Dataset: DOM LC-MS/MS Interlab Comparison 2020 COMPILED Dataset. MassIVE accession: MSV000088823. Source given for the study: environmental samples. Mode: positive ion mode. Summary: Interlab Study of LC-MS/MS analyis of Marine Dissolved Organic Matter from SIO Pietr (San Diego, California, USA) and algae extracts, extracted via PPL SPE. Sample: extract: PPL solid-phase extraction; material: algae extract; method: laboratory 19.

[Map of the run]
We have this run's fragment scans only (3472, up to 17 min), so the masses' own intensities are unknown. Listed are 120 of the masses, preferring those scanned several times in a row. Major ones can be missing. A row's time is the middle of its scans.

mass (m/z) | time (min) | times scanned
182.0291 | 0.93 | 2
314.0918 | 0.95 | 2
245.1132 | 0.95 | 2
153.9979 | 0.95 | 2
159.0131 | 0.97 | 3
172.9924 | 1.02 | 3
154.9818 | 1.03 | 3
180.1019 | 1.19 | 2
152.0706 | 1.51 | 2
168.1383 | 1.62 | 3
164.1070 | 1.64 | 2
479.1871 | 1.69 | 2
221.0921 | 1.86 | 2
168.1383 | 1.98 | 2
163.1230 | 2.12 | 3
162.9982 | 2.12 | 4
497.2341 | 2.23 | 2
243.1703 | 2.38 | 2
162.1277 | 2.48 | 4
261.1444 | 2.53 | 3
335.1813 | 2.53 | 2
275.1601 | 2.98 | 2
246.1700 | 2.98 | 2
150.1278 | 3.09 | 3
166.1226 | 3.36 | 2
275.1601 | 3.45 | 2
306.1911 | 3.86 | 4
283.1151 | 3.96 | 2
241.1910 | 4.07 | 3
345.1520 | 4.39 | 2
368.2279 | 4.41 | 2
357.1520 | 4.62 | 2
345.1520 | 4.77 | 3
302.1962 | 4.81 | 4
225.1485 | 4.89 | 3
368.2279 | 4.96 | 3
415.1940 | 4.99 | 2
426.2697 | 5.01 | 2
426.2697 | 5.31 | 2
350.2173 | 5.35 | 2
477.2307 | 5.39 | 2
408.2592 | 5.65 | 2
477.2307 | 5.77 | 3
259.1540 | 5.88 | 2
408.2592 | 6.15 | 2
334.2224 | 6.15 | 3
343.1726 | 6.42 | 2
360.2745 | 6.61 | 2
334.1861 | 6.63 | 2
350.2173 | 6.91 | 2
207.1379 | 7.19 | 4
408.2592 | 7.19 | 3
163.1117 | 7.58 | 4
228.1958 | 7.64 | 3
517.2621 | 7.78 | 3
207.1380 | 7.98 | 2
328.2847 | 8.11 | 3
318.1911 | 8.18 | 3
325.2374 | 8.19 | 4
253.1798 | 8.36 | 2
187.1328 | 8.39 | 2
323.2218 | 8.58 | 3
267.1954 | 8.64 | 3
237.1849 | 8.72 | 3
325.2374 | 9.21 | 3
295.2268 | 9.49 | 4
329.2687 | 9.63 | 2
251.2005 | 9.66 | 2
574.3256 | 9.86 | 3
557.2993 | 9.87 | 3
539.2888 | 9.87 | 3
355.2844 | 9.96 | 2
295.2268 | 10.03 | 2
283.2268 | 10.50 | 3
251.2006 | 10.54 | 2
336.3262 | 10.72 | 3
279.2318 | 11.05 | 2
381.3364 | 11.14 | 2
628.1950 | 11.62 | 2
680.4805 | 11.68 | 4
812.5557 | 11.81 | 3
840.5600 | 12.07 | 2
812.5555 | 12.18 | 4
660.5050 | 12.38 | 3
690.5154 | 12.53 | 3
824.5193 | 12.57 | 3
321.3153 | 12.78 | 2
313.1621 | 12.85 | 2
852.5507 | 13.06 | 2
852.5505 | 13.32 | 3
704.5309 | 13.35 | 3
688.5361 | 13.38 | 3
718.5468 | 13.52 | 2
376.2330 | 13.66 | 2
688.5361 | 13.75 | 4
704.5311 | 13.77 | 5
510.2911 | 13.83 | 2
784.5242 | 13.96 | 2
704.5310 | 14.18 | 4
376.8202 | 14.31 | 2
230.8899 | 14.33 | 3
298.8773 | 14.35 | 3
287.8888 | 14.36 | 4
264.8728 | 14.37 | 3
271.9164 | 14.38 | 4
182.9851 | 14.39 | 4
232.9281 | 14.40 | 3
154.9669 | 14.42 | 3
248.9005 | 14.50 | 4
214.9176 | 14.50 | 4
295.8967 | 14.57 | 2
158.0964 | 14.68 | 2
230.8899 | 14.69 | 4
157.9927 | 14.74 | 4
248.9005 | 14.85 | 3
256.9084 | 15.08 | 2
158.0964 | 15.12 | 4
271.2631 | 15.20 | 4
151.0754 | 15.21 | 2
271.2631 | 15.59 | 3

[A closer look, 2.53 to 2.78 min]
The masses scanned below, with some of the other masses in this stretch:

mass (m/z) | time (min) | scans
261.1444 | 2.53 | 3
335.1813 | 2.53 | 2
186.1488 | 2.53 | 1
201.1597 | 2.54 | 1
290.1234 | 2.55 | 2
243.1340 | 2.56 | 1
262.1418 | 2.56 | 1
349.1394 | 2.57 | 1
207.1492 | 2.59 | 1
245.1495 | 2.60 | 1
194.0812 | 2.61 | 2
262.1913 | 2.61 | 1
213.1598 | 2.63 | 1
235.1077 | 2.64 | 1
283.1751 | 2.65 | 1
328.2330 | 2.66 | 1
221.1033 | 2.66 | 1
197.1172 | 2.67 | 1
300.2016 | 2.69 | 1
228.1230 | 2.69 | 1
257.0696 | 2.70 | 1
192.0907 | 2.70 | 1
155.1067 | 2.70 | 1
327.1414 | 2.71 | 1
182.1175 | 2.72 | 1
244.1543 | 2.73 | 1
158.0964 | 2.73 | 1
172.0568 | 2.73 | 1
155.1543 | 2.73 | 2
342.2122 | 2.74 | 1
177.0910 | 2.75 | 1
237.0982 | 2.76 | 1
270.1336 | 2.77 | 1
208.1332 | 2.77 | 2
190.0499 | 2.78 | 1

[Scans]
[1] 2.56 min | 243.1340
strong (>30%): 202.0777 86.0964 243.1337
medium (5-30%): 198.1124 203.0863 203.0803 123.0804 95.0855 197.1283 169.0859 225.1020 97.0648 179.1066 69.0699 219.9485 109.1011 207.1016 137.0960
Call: Ion formula C11H19N2O4+; adduct and structure open. This ion alone may not settle the call.

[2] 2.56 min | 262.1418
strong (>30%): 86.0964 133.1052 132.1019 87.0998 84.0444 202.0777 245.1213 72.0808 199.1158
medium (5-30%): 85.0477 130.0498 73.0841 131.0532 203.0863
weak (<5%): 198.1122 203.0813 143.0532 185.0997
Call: Ion formula probably C13H21NNaO3+. This ion alone may not settle the call.

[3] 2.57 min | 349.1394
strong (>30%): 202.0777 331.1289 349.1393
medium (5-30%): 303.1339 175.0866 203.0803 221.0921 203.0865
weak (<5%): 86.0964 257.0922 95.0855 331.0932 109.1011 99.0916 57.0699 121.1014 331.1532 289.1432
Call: Ion C17H21N2O6+, likely [M+H]+ of C17H20N2O6; structure open. Estimated probability 0.84.
Peaks: 175.0866: C10H11N2O+ (C7H10O5 lost) | 221.0921: C11H13N2O3+ (C6H8O3 lost) | 303.1339: C16H19N2O4+ (CH2O2 lost) | 331.1289: C17H19N2O5+ (H2O lost) | 349.1393: C17H21N2O6+ (precursor)

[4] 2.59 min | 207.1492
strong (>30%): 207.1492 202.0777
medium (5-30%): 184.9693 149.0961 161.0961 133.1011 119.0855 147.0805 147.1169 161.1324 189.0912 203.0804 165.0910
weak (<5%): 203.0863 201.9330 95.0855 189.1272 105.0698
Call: Low-mass fragments fit 161.1324 C12H17+, 149.0961 C10H13O+, 147.1169 C11H15+, 133.1011 C10H13+, 119.0855 C9H11+, 105.0698 C8H9+, 95.0855 C7H11+.

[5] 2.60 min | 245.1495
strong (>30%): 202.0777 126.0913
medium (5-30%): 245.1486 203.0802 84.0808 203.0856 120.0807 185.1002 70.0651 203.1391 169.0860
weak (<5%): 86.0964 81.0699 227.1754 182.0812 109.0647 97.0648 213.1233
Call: Ion formula C11H21N2O4+; adduct and structure open. This scan alone may not settle the call.

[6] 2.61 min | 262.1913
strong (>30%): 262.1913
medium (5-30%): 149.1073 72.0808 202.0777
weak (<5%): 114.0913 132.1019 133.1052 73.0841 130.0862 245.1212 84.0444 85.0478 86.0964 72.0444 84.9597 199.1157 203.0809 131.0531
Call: Ion formula probably C15H24N3O+. Estimated probability 0.51.
Peaks: 72.0444: C3H6NO+ (C12H18N2 lost) | 72.0808: C4H10N+ (C11H14N2O lost) | 84.0444: C4H6NO+ (C11H18N2 lost) | 86.0964: C5H12N+ (C10H12N2O lost) | 114.0913: C6H12NO+ (C9H12N2 lost) | 149.1073: C9H13N2+ (C6H11NO lost) | 262.1913: C15H24N3O+ (precursor)

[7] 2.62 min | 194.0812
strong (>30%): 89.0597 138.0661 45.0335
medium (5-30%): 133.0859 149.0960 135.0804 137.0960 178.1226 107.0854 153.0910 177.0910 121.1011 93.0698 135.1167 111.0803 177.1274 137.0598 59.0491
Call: Ion formula probably C10H12NO3+. Estimated probability 0.89.
Peaks: 45.0335: C2H5O+ (C8H7NO2 lost) | 59.0491: C3H7O+ (C7H5NO2 lost) | 89.0597: C4H9O2+ (C6H3NO lost) | 93.0698: C7H9+ (C3H3NO3 lost) | 107.0854: C8H11+ (C2HNO3 lost) | 111.0803: C7H11O+ (C3HNO2 lost) | 135.0804: C9H11O+ (CHNO2 lost) | 137.0598: C8H9O2+ (C2H3NO lost)

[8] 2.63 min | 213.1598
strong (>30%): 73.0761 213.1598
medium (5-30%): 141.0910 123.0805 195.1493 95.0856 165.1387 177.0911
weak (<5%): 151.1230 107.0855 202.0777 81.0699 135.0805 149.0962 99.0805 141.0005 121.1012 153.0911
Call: Ion formula C11H21N2O2+; adduct and structure open. Estimated probability 0.99.
Peaks: 73.0761: C3H9N2+ (C8H12O2 lost) | 95.0856: C7H11+ (C4H10N2O2 lost) | 107.0855: C8H11+ (C3H10N2O2 lost) | 141.0910: C8H13O2+ (C3H8N2 lost) | 151.1230: C9H15N2+ (C2H6O2 lost) | 165.1387: C10H17N2+ (CH4O2 lost) | 195.1493: C11H19N2O+ (H2O lost) | 213.1598: C11H21N2O2+ (precursor)

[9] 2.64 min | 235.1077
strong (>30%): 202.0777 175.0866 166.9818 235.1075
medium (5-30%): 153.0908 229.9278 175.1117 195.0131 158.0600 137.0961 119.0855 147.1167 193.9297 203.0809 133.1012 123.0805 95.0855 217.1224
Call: Ion C12H15N2O3+, likely [M+H]+ of C12H14N2O3; structure open.

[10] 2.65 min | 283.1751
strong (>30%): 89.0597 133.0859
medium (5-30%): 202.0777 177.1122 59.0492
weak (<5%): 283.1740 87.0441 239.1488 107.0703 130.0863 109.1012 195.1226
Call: Neutral formula C12H26O7 ([M+H]+); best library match Hexaethylene glycol, SMILES OCCOCCOCCOCCOCCOCCO.
Peaks: 87.0441: C4H7O2+ | 89.0597: C4H9O2+ (piece *CCOCCO) | 133.0859: C6H13O3+ (piece *CCOCCOCCO) | 177.1122: C8H17O4+ (piece *CCOCCOCCOCCO) | 195.1226: C8H19O5+ (piece *OCCOCCOCCOCCO) | 239.1488: C10H23O6+ (C2H4O lost) | 283.1740: C12H27O7+ (precursor)

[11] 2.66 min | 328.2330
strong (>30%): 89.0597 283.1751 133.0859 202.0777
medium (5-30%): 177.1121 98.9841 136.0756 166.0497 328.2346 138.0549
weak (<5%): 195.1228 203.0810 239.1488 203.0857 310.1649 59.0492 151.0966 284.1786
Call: [M+NH4]+ of C14H30O7; best candidate, uncertain: CCOCCOCCOCCOCCOCCOCCO. Estimated probability 0.60.
Possible structures for C14H30O7 [M+NH4]+ (probability): 0.60 CCOCCOCCOCCOCCOCCOCCO | 0.40 not listed
Peaks: 89.0597: C4H9O2+ | 133.0859: C6H13O3+ | 177.1121: C8H17O4+ | 195.1228: C8H19O5+ (C6H15NO2 lost) | 239.1488: C10H23O6+ (C4H11NO lost) | 283.1751: C12H27O7+ (C2H7N lost) | 328.2346: C14H34NO7+ (precursor)

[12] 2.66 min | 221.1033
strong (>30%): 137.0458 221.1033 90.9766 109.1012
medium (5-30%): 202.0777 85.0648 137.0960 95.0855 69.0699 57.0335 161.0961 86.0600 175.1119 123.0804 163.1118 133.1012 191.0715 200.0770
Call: Ion C10H13N4O2+, likely [M+H]+ of C10H12N4O2; structure open. This scan alone may not settle the call. Estimated probability 0.76.
Possible structures for C10H12N4O2 [M+H]+ (probability): 0.10 CCC(=O)CCn1cnc2c(=O)[nH]cnc21 (in silico) | 0.90 not listed
Peaks: 57.0335: C3H5O+ (C7H8N4O lost) | 69.0699: C5H9+ (C5H4N4O2 lost) | 85.0648: C5H9O+ (C5H4N4O lost) | 86.0600: C4H8NO+ (C6H5N3O lost) | 95.0855: C7H11+ (C3H2N4O2 lost) | 109.1012: C8H13+ (C2N4O2 lost) | 137.0458: C5H5N4O+ (C5H8O lost) | 221.1033: C10H13N4O2+ (precursor)

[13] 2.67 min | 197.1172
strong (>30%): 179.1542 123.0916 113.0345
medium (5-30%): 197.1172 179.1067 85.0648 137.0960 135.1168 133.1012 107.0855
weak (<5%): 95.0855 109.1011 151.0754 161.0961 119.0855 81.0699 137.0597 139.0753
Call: Ion formula C11H17O3+; adduct and structure open. Much of the strong signal is not assigned to this ion.

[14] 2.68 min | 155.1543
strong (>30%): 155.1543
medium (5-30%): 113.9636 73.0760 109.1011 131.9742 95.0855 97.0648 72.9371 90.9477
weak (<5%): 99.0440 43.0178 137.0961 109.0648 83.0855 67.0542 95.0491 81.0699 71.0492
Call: Ion C9H19N2+, likely [M+H]+ of C9H18N2; structure open.

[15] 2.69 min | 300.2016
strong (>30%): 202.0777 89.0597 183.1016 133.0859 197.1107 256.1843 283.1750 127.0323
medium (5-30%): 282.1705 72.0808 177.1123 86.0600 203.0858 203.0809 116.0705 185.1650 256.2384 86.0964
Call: Elutes with scan 10, and together they fit one molecule, C12H26O7, as [M+H]+ there and [M+NH4]+ here. The ion is then C12H30NO7+.

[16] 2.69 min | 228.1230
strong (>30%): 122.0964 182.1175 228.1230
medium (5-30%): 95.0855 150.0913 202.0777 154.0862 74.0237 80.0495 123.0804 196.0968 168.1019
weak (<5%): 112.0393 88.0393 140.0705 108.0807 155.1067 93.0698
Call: Ion C11H18NO4+, likely [M+H]+ of C11H17NO4; structure open. Estimated probability 0.91.
Possible structures for C11H17NO4 [M+H]+ (probability): 0.15 C=C(C)C1CNC(C(=O)O)C1CC(=O)OC (in silico) | 0.85 not listed
Peaks: 74.0237: C2H4NO2+ (C9H14O2 lost) | 80.0495: C5H6N+ (C6H12O4 lost) | 95.0855: C7H11+ (C4H7NO4 lost) | 112.0393: C5H6NO2+ (C6H12O2 lost) | 122.0964: C8H12N+ (C3H6O4 lost) | 150.0913: C9H12NO+ (C2H6O3 lost) | 154.0862: C8H12NO2+ (C3H6O2 lost) | 168.1019: C9H14NO2+ (C2H4O2 lost) | 182.1175: C10H16NO2+ (CH2O2 lost) | 196.0968: C10H14NO3+ (CH4O lost) | 228.1230: C11H18NO4+ (precursor)

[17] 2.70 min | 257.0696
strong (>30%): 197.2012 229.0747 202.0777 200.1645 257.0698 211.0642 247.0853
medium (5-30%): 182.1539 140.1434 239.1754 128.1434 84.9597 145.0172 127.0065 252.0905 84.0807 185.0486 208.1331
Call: Precursor loses CO to 229.0747, CH2O2 to 211.0642. Low-mass fragments fit 84.0807 C5H10N+.

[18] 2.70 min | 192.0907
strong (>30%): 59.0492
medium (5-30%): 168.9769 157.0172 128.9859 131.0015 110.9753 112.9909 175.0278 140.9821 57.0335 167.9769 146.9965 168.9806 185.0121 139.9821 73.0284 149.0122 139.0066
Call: Low-mass fragments fit 59.0492 C3H7O+, 57.0335 C3H5O+.

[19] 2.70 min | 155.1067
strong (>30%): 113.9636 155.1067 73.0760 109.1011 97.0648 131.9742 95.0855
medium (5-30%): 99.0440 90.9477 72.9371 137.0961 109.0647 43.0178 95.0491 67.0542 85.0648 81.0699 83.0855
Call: Ion C9H15O2+, likely [M+H]+ of C9H14O2; structure open.

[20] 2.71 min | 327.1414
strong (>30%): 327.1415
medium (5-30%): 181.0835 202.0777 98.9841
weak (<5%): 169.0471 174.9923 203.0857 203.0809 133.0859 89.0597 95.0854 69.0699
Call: Ion C14H24NaO7+, likely [M+Na]+ of C14H24O7; structure open. Estimated probability 0.99.
Peaks: 169.0471: C6H10NaO4+ (C8H14O3 lost) | 181.0835: C8H14NaO3+ (C6H10O4 lost) | 327.1415: C14H24NaO7+ (precursor)

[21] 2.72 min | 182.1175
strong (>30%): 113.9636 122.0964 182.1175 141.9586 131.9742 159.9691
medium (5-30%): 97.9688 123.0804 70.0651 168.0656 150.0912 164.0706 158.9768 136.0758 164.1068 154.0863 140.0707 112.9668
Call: Ion formula C10H16NO2+; adduct and structure open. May be an in-source fragment.

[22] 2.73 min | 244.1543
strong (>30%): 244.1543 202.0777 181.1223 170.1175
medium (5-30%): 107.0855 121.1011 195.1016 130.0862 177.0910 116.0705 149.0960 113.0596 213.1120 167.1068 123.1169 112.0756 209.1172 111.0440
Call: Ion formula C12H22NO4+; adduct and structure open. Estimated probability 0.99.
Peaks: 107.0855: C8H11+ (C4H11NO4 lost) | 111.0440: C6H7O2+ (C6H15NO2 lost) | 112.0756: C6H10NO+ (C6H12O3 lost) | 113.0596: C6H9O2+ (C6H13NO2 lost) | 116.0705: C5H10NO2+ (C7H12O2 lost) | 130.0862: C6H12NO2+ (C6H10O2 lost) | 149.0960: C10H13O+ | 167.1068: C10H15O2+ (C2H7NO2 lost) | 170.1175: C9H16NO2+ (C3H6O2 lost) | 177.0910: C11H13O2+ | 181.1223: C11H17O2+ (CH5NO2 lost) | 195.1016: C11H15O3+ | 209.1172: C12H17O3+ (H2O + NH3 lost) | 213.1120: C11H17O4+ (CH5N lost) | 244.1543: C12H22NO4+ (precursor)

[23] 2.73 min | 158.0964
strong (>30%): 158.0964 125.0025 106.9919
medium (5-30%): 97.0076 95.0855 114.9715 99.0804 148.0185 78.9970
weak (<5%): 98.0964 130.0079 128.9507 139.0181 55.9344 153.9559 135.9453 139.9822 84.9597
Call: Unknown.

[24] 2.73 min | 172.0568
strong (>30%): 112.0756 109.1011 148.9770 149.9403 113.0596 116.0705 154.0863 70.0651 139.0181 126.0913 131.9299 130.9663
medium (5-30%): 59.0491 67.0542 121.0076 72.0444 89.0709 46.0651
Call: Low-mass fragments fit 116.0705 C5H10NO2+, 113.0596 C6H9O2+, 72.0444 C3H6NO+, 70.0651 C4H8N+, 59.0491 C3H7O+, 46.0651 C2H8N+.

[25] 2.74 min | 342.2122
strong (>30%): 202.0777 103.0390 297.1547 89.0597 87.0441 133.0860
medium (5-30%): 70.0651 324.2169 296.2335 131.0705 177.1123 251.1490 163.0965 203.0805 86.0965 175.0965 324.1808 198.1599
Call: Ion formula C14H32NO8+; adduct and structure open. This scan alone may not settle the call. Estimated probability 0.96.
Peaks: 87.0441: C4H7O2+ | 89.0597: C4H9O2+ | 103.0390: C4H7O3+ | 131.0705: C6H11O3+ | 133.0860: C6H13O3+ | 163.0965: C7H15O4+ (C7H17NO4 lost) | 175.0965: C8H15O4+ | 177.1123: C8H17O4+ (C6H15NO4 lost) | 251.1490: C11H23O6+ (C3H9NO2 lost) | 297.1547: C12H25O8+ (C2H7N lost)

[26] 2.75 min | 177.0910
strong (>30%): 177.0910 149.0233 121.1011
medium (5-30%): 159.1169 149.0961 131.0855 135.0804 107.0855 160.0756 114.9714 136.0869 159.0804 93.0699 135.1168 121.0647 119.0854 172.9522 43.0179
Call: Ion formula C11H13O2+; adduct and structure open. Estimated probability 1.00.
Peaks: 43.0179: C2H3O+ (C9H10O lost) | 93.0699: C7H9+ (C4H4O2 lost) | 107.0855: C8H11+ (C3H2O2 lost) | 119.0854: C9H11+ (C2H2O2 lost) | 121.0647: C8H9O+ (C3H4O lost) | 131.0855: C10H11+ (CH2O2 lost) | 135.0804: C9H11O+ (C2H2O lost) | 149.0961: C10H13O+ (CO lost) | 159.0804: C11H11O+ (H2O lost) | 177.0910: C11H13O2+ (precursor)

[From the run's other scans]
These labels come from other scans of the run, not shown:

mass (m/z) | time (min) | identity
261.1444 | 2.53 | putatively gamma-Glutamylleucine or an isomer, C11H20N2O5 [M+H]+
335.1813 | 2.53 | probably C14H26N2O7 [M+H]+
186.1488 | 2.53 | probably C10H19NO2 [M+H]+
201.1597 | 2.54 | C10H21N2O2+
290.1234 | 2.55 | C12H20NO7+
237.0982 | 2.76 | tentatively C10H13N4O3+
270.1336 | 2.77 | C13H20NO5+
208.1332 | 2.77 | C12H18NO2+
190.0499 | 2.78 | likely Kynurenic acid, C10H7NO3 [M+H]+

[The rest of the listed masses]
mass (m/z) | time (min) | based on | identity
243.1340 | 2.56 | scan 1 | probably C11H19N2O4+
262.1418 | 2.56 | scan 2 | tentatively C13H21NNaO3+
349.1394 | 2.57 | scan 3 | probably C17H20N2O6 [M+H]+
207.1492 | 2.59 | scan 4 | unlabelled
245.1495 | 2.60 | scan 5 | probably C11H21N2O4+
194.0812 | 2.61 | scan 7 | tentatively C10H12NO3+
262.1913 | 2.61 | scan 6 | tentatively C15H24N3O+
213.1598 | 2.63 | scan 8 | C11H21N2O2+
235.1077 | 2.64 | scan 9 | probably C12H14N2O3 [M+H]+
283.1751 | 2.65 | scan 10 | putatively Hexaethylene glycol, C12H26O7 [M+H]+, usually a lab contaminant
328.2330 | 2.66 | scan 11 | tentatively CCOCCOCCOCCOCCOCCOCCO, C14H30O7 [M+NH4]+, usually a lab contaminant
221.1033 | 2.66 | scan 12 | probably C10H12N4O2 [M+H]+
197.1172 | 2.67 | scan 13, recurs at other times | probably C11H17O3+ (the spectrum may be mixed) (perhaps background, or a peak's tail)
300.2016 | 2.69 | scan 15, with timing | probably [M+NH4]+ of the molecule that gives 283.1751 (putatively Hexaethylene glycol), usually a lab contaminant
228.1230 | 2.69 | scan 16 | probably C11H17NO4 [M+H]+
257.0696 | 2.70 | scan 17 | unlabelled
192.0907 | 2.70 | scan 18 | unlabelled
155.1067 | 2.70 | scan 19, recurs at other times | probably C9H14O2 [M+H]+ (perhaps background, or a peak's tail)
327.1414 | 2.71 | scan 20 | probably C14H24O7 [M+Na]+
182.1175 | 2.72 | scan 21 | probably C10H16NO2+
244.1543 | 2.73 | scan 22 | C12H22NO4+
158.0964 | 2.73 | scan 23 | unlabelled
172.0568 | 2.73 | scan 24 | unlabelled
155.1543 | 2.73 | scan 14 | probably C9H18N2 [M+H]+
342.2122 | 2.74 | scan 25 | probably C14H32NO8+
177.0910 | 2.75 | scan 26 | C11H13O2+

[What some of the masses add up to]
- At 2.65 min, 2 masses probably come from one molecule, putatively Hexaethylene glycol (C12H26O7), usually a lab contaminant: 283.1751 [M+H]+ and 300.2016 [M+NH4]+.